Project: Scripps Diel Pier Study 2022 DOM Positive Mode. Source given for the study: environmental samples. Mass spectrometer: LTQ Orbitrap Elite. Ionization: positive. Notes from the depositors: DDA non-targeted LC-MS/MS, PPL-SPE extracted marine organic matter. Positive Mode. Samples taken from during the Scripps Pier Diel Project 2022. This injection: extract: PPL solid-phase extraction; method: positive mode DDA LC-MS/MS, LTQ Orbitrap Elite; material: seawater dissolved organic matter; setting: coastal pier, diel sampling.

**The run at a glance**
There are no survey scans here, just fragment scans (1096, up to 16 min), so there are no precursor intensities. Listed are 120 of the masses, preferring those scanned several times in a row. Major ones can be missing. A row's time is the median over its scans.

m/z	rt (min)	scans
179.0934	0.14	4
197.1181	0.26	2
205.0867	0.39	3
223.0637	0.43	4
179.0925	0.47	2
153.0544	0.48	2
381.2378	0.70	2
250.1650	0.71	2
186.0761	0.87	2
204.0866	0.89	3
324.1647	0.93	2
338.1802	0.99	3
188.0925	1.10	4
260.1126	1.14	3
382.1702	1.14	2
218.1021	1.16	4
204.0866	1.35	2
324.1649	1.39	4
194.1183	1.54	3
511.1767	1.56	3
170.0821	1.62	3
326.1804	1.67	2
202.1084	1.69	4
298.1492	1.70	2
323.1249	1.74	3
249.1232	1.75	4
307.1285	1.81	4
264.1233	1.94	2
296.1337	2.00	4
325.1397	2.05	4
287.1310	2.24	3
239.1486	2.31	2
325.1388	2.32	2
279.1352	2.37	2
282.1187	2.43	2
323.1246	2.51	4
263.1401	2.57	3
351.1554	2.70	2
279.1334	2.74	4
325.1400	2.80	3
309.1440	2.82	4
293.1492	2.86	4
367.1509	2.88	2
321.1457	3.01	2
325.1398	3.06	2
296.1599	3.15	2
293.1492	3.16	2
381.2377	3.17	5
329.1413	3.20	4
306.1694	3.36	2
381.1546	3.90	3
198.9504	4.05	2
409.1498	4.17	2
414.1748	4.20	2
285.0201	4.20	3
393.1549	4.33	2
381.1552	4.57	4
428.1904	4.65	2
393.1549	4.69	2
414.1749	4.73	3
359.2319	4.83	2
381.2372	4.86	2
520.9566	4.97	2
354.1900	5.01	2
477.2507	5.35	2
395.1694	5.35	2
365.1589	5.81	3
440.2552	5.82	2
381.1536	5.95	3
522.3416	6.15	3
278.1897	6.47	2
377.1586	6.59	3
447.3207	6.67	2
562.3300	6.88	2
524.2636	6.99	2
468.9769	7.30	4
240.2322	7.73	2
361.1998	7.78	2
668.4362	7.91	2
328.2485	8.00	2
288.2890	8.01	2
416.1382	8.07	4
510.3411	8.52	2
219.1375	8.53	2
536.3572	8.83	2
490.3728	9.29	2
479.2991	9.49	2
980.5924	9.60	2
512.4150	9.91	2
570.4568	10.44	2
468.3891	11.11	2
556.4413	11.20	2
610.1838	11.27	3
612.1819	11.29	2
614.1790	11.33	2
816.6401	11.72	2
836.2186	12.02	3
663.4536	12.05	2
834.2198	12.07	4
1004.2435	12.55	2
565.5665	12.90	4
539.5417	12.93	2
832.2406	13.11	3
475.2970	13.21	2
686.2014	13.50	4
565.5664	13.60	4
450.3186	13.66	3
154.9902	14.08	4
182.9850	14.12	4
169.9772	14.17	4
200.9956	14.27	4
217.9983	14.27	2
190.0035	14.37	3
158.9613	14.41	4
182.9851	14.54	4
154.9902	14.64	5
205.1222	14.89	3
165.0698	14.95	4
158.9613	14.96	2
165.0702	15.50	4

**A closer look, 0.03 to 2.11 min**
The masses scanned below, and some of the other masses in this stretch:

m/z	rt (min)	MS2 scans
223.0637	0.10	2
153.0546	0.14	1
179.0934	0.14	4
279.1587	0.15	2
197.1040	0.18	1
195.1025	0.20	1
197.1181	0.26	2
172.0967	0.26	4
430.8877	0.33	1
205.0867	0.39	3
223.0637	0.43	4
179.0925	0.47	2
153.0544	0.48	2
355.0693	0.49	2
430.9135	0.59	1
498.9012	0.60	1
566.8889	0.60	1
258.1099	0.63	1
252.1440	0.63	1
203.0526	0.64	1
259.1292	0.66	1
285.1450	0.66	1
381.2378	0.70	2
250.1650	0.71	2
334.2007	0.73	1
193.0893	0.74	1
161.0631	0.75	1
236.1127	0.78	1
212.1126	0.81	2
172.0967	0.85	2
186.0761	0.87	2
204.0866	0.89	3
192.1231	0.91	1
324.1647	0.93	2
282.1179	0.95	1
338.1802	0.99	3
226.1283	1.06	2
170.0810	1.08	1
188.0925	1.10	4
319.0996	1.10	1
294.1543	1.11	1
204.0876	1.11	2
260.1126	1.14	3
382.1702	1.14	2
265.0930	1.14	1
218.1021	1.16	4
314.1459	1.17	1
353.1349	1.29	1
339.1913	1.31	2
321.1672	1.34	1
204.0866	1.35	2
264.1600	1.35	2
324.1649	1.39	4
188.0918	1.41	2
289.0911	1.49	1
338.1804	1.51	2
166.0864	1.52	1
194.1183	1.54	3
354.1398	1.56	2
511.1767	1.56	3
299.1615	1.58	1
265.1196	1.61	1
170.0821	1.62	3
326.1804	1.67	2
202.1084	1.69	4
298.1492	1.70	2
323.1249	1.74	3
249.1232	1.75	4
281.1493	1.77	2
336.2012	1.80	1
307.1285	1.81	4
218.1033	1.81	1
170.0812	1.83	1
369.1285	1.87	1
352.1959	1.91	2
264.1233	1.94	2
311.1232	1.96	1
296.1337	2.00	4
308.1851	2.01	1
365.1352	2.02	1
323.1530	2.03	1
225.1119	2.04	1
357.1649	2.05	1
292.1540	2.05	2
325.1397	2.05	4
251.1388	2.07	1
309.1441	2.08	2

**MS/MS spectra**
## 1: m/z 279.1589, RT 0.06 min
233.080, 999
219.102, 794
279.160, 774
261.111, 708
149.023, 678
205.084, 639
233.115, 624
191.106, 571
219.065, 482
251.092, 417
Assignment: The ion is C16H23O4+.

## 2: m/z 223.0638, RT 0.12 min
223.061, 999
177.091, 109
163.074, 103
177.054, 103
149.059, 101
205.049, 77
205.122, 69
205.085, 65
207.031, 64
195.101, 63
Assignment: Reads as calcium adduct ion (CaC10H15O3+).

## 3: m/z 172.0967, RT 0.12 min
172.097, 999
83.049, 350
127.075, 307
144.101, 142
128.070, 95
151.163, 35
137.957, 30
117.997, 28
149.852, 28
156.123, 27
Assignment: C8H14NO3+; most likely C8H13NO3 as [M+H]+. No structure assigned.
Peaks: 83.049 C5H7O+ | 127.075 C7H11O2+ | 128.070 C6H10NO2+ | 144.101 C7H14NO2+ | 172.097 C8H14NO3+ (precursor)
Ranked candidates for C8H13NO3 [M+H]+: 1,4-dioxa-8-azaspiro[4.5]decane-8-carbaldehyde, O=CN1CCC2(CC1)OCCO2: 0.35 | 1,4-dioxa-9-azaspiro[4.5]decane-9-carbaldehyde, O=CN1CCCC2(C1)OCCO2: 0.07 | not listed: 0.58

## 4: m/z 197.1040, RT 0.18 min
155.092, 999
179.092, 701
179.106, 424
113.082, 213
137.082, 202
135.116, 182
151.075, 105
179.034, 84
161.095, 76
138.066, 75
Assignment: Losses from the precursor: H2O to 179.092, C2H2O to 155.092, C2H4O2 to 137.082. Fragments with one fitting formula: 151.075 C9H11O2+, 113.082 C4H9N4+. No formula scored well. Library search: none.

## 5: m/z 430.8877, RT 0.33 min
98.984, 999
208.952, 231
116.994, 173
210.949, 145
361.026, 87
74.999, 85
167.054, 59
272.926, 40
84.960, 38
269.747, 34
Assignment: Reads as inorganic or metal-containing ion.

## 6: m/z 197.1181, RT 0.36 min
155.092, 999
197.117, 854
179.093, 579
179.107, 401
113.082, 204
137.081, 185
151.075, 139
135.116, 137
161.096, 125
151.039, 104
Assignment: The ion is C11H17O3+.

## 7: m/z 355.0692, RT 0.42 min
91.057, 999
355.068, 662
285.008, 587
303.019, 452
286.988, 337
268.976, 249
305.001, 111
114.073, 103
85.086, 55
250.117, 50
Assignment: Reads as inorganic or metal-containing ion. This scan alone may not settle the call.

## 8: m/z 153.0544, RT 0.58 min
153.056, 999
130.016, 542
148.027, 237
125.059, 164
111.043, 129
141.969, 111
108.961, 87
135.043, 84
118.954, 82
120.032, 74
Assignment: Losses from the precursor: H2O to 135.043, CO to 125.059, C2H2O to 111.043. Fragments with one fitting formula: 125.059 C7H9O2+, 111.043 C6H7O2+. No formula scored well. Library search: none.

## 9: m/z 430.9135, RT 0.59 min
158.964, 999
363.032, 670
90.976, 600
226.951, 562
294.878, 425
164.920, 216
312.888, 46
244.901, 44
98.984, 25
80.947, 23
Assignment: Reads as salt cluster ion.

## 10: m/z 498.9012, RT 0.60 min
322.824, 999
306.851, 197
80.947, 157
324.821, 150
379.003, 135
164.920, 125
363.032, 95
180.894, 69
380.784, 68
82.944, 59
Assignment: Reads as salt cluster ion.

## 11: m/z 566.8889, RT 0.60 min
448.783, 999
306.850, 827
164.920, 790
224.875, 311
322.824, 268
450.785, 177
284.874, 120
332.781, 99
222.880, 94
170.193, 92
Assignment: Reads as salt cluster ion.

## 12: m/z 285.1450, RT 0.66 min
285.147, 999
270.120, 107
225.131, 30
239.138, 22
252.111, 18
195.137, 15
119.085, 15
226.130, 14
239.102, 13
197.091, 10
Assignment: Losses from the precursor: C2H6O to 239.102. Candidate ion formulas, none certain: C13H21N2O5+ 0.68. Top candidate: [M+H]+ of C13H20N2O5. If C13H21N2O5+: assigned ions: 239.138 C12H19N2O3+, 239.102 C11H15N2O4+, 197.091 C9H13N2O3+, 195.137 C12H19O2+, 119.085 C9H11+. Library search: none.

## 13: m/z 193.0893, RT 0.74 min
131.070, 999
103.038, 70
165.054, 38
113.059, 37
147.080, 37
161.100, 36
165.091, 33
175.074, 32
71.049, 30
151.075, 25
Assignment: C8H17O3S+; most likely C8H17O3S as [M]+. No structure assigned.
Peaks: 103.038 C4H7O3+ | 131.070 C6H11O3+
Ranked candidates for C8H17O3S [M]+: COC(=O)CC(O)CC[S+](C)C (in silico): 0.19 | not listed: 0.81

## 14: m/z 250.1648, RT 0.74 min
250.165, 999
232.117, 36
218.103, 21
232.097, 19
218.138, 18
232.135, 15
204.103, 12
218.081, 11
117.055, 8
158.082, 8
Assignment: Losses from the precursor: CH4O to 218.138. Fragments with one fitting formula: 117.055 C5H9O3+. No formula scored well. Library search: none.

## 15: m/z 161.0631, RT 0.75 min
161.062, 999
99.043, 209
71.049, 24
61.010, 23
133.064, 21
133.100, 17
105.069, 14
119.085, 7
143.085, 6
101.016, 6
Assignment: Ion formula probably C7H13O2S+.
Peaks: 61.010 C2H5S+ | 71.049 C4H7O+ | 99.043 C5H7O2+ | 161.062 C7H13O2S+ (precursor)
Ranked candidates for C7H13O2S [M]+: [(E)-4-methoxy-4-oxobut-2-enyl]-dimethylsulfanium, COC(=O)C=CC[S+](C)C: 0.10 | C=C(C[S+](C)C)C(=O)OC (in silico): 0.05 | CC(=O)C(=O)CC[S+](C)C (in silico): 0.04 | not listed: 0.81

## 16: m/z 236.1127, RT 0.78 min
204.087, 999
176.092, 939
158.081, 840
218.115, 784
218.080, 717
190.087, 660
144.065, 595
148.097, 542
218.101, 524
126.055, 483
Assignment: The ion is C9H18NO6+. This ion alone may not settle the call.

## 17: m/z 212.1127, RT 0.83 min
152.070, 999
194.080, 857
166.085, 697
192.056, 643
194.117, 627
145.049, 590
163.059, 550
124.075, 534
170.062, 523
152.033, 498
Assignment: Ion formula probably C7H18NO6+. This spectrum alone may not be enough to confirm it.

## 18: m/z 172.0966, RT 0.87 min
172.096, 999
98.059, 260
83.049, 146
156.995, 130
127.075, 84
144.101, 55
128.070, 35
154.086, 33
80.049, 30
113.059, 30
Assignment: Ion formula probably C8H14NO3+. This spectrum alone may not be enough to confirm it.
Peaks: 80.049 C5H6N+ | 83.049 C5H7O+ | 98.059 C5H8NO+ | 113.059 C6H9O2+ | 127.075 C7H11O2+ | 128.070 C6H10NO2+ | 144.101 C7H14NO2+ | 154.086 C8H12NO2+ | 172.096 C8H14NO3+ (precursor)
Ranked candidates for C8H13NO3 [M+H]+: 1,4-dioxa-8-azaspiro[4.5]decane-8-carbaldehyde, O=CN1CCC2(CC1)OCCO2: 0.25 | 1,4-dioxa-9-azaspiro[4.5]decane-9-carbaldehyde, O=CN1CCCC2(C1)OCCO2: 0.05 | not listed: 0.70

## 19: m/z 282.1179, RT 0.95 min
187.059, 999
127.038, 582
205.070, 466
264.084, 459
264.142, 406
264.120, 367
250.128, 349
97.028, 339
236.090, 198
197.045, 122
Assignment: No formula scored well. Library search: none.

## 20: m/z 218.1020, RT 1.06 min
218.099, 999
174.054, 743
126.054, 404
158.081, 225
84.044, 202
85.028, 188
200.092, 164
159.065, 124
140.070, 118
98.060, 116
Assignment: The ion is C9H16NO5+. This scan alone may not settle the call.
Peaks: 84.044 C4H6NO+ | 85.028 C4H5O2+ | 98.060 C5H8NO+ | 126.054 C6H8NO2+ | 140.070 C7H10NO2+ | 158.081 C7H12NO3+ | 159.065 C7H11O4+ | 200.092 C9H14NO4+ | 218.099 C9H16NO5+ (precursor)

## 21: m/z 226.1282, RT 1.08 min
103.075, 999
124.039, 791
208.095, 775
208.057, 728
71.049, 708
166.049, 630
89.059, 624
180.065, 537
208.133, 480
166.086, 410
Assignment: Fragments with one fitting formula: 89.059 C4H9O2+. Commonly read as 89.059 (polyethylene glycol unit), though other structures fit. No formula scored well. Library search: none.

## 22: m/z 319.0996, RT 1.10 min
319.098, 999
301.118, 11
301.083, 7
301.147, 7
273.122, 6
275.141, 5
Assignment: The ion is C11H20NaO9+. This scan alone may not settle the call.

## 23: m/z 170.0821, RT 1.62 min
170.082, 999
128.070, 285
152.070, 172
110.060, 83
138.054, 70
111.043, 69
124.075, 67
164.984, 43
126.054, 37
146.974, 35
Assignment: Losses from the precursor: CH4O to 138.054, CH2O2 to 124.075, C2H4O2 to 110.060. Fragments with one fitting formula: 152.070 C8H10NO2+, 138.054 C7H8NO2+, 128.070 C6H10NO2+, 124.075 C7H10NO+, 111.043 C6H7O2+, 110.060 C6H8NO+. No formula scored well. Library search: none.

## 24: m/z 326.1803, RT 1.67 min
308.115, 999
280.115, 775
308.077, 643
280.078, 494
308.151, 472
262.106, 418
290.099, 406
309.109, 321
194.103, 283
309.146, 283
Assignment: No formula scored well. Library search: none.

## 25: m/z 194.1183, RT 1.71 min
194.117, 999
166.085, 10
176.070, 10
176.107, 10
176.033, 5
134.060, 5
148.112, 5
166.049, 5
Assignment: The ion is C11H16NO2+.
Peaks: 134.060 C8H8NO+ | 148.112 C10H14N+ | 166.085 C9H12NO2+ | 176.107 C11H14NO+ | 194.117 C11H16NO2+ (precursor)

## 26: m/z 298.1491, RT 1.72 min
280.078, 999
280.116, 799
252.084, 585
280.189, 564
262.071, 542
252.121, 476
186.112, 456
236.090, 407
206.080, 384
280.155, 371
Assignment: No formula scored well. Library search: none.

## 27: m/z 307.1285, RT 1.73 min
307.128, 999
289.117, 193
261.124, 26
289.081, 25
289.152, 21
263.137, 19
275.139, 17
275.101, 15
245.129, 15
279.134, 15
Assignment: The ion is C15H19N2O5+.
Peaks: 263.137 C14H19N2O3+ | 275.101 C14H15N2O4+ | 279.134 C14H19N2O4+ | 289.117 C15H17N2O4+ | 307.128 C15H19N2O5+ (precursor)

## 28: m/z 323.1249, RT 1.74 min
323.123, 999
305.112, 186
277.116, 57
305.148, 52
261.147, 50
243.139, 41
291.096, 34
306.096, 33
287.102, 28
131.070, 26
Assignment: The ion is C15H19N2O6+.
Peaks: 131.070 C6H11O3+ | 277.116 C14H17N2O4+ | 287.102 C15H15N2O4+ | 291.096 C14H15N2O5+ | 305.112 C15H17N2O5+ | 306.096 C15H16NO6+ | 323.123 C15H19N2O6+ (precursor)

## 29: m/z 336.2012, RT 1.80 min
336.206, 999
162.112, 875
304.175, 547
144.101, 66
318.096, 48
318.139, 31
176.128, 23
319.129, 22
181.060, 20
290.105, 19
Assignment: Losses from the precursor: CH4O to 304.175. Candidate ion formulas, none certain: C15H30NO7+ 0.69. If C15H30NO7+: assigned product ions: 304.175 C14H26NO6+, 162.112 C7H16NO3+. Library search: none.

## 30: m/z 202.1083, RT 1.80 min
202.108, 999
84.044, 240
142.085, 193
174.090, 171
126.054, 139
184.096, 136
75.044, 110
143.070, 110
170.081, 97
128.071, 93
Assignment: The ion is C9H16NO4+.
Peaks: 75.044 C3H7O2+ | 84.044 C4H6NO+ | 126.054 C6H8NO2+ | 128.071 C6H10NO2+ | 142.085 C7H12NO2+ | 143.070 C7H11O3+ | 170.081 C8H12NO3+ | 184.096 C9H14NO3+ | 202.108 C9H16NO4+ (precursor)

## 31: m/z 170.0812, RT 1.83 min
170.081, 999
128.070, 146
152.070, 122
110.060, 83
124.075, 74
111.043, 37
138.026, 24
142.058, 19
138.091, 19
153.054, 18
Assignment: The ion is C8H12NO3+.
Peaks: 110.060 C6H8NO+ | 111.043 C6H7O2+ | 124.075 C7H10NO+ | 128.070 C6H10NO2+ | 152.070 C8H10NO2+ | 153.054 C8H9O3+ | 170.081 C8H12NO3+ (precursor)

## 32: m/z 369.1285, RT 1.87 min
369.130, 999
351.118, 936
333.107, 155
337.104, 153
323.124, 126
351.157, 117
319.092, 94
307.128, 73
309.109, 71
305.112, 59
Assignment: Losses from the precursor: H2O to 351.118, 2 H2O to 333.107, CH2O2 to 323.124. Candidate ion formulas, none certain: C16H21N2O8+ 0.87. Top candidate: [M+H]+ of C16H20N2O8. If C16H21N2O8+: assigned product ions: 351.118 C16H19N2O7+, 333.107 C16H17N2O6+, 323.124 C15H19N2O6+, 319.092 C15H15N2O6+, 307.128 C15H19N2O5+, 305.112 C15H17N2O5+. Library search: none.

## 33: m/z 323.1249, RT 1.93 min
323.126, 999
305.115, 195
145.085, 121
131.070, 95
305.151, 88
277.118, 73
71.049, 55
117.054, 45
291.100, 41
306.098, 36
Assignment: Losses from the precursor: NH3 to 306.098, CH2O2 to 277.118. Fragments with one fitting formula: 145.085 C7H13O3+, 131.070 C6H11O3+, 117.054 C5H9O3+, 71.049 C4H7O+. No formula scored well. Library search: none.

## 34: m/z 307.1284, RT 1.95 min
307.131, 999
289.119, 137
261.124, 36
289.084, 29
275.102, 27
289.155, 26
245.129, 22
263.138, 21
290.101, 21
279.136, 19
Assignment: Losses from the precursor: NH3 to 290.101, CH4O to 275.102, CO2 to 263.138. No formula scored well. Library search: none.

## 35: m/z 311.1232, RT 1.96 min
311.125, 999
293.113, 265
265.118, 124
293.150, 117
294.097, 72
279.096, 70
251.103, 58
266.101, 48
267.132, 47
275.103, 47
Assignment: Losses from the precursor: CH4O to 279.096, CO2 to 267.132, CH3NO to 266.101, CH2O2 to 265.118. No formula scored well. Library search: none.

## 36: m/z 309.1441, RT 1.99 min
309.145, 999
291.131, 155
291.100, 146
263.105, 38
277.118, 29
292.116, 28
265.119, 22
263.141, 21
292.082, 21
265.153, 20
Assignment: Losses from the precursor: CH4O to 277.118, CO2 to 265.153. No formula scored well. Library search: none.

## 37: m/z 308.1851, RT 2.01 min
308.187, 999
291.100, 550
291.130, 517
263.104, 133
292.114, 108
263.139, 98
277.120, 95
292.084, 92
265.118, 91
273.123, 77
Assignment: Reads as metal adduct ion.

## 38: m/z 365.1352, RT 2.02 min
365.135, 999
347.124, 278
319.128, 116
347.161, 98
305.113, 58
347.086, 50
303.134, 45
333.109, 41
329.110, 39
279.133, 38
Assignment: Losses from the precursor: H2O to 347.124, CH4O to 333.109, CH2O2 to 319.128, C2H4O2 to 305.113. No formula scored well. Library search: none.

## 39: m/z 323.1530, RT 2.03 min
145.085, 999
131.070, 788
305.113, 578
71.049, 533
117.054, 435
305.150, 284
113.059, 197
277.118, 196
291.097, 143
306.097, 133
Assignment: Fragments with one fitting formula: 145.085 C7H13O3+, 131.070 C6H11O3+, 117.054 C5H9O3+, 113.059 C6H9O2+, 71.049 C4H7O+. No formula scored well. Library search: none.

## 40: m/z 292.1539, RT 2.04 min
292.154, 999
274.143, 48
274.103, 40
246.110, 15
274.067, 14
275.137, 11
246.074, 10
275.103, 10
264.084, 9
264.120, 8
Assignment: Ion formula probably C16H22NO4+. This spectrum alone may not be enough to confirm it.

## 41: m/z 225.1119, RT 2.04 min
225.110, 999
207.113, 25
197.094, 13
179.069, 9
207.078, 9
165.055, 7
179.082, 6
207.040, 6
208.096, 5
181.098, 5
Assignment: Losses from the precursor: C2H6O to 179.069. No formula scored well. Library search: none.

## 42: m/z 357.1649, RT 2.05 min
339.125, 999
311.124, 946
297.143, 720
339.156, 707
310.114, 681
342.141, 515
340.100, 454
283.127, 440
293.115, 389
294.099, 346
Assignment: Losses from the precursor: C2H4O2 to 297.143. No formula scored well. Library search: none.

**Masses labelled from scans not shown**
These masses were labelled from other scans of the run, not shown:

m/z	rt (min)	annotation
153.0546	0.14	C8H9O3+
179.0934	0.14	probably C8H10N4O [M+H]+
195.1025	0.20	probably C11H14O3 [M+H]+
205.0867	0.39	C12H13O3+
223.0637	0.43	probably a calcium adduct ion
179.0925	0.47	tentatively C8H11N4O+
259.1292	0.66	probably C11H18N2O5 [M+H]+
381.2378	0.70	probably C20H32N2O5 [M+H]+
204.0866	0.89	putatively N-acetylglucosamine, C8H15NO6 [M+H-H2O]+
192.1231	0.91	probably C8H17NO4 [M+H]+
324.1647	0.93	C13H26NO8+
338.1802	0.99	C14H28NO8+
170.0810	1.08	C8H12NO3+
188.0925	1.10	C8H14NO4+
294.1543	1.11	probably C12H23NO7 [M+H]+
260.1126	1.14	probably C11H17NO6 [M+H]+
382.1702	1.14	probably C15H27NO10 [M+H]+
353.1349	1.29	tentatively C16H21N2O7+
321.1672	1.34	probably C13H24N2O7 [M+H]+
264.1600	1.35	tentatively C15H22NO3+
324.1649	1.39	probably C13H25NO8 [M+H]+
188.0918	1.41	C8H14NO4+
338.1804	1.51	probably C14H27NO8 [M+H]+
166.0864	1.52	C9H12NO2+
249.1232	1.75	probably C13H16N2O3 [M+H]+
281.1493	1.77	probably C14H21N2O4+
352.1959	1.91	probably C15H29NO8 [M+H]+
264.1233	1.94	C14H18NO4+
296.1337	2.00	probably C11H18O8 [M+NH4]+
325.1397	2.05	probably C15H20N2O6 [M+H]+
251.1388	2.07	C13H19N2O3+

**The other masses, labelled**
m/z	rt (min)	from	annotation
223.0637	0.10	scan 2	probably a calcium adduct ion
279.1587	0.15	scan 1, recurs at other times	probably C16H23O4+ (perhaps background, or a peak's tail)
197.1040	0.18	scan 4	no label
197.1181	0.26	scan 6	probably C11H17O3+
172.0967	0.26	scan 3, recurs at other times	probably C8H13NO3 [M+H]+ (perhaps background, or a peak's tail)
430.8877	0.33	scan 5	probably an inorganic or metal-containing ion
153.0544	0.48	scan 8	no label
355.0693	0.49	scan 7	probably an inorganic or metal-containing ion
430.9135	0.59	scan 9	probably a salt cluster ion
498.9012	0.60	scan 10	probably a salt cluster ion
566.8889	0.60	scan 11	probably a salt cluster ion
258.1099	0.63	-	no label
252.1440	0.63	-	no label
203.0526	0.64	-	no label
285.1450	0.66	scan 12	no label
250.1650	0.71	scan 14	no label
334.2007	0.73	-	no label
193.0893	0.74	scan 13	probably C8H17O3S [M]+
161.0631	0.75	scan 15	tentatively C7H13O2S+
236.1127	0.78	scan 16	probably C9H18NO6+
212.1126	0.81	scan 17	tentatively C7H18NO6+
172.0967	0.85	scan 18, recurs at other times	tentatively C8H14NO3+ (perhaps background, or a peak's tail)
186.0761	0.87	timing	probably [M+H-2H2O]+ of the molecule that gives 204.0866 (putatively N-acetylglucosamine)
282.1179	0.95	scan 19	no label
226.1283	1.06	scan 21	no label
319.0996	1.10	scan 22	probably C11H20NaO9+
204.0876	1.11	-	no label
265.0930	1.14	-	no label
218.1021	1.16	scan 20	probably C9H16NO5+
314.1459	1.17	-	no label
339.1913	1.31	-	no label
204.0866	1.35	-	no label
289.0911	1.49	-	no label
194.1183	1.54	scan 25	C11H16NO2+
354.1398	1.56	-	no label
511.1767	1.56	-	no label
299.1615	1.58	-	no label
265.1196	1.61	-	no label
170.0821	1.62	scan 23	no label
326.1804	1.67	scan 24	no label
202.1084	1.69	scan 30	C9H16NO4+
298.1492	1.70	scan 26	no label
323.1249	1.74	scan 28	C15H19N2O6+
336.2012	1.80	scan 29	no label
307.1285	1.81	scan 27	C15H19N2O5+
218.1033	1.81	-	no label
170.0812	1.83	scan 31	C8H12NO3+
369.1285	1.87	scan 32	no label
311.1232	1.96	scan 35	no label
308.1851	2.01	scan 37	probably a metal adduct ion
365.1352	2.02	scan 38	no label
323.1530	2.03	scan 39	no label
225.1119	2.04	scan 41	no label
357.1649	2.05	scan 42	no label
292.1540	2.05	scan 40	tentatively C16H22NO4+
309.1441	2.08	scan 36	no label

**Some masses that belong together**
- At 0.89 min, 2 masses probably come from one molecule, putatively N-acetylglucosamine (C8H15NO6): 204.0866 [M+H-H2O]+ and 186.0761 [M+H-2H2O]+.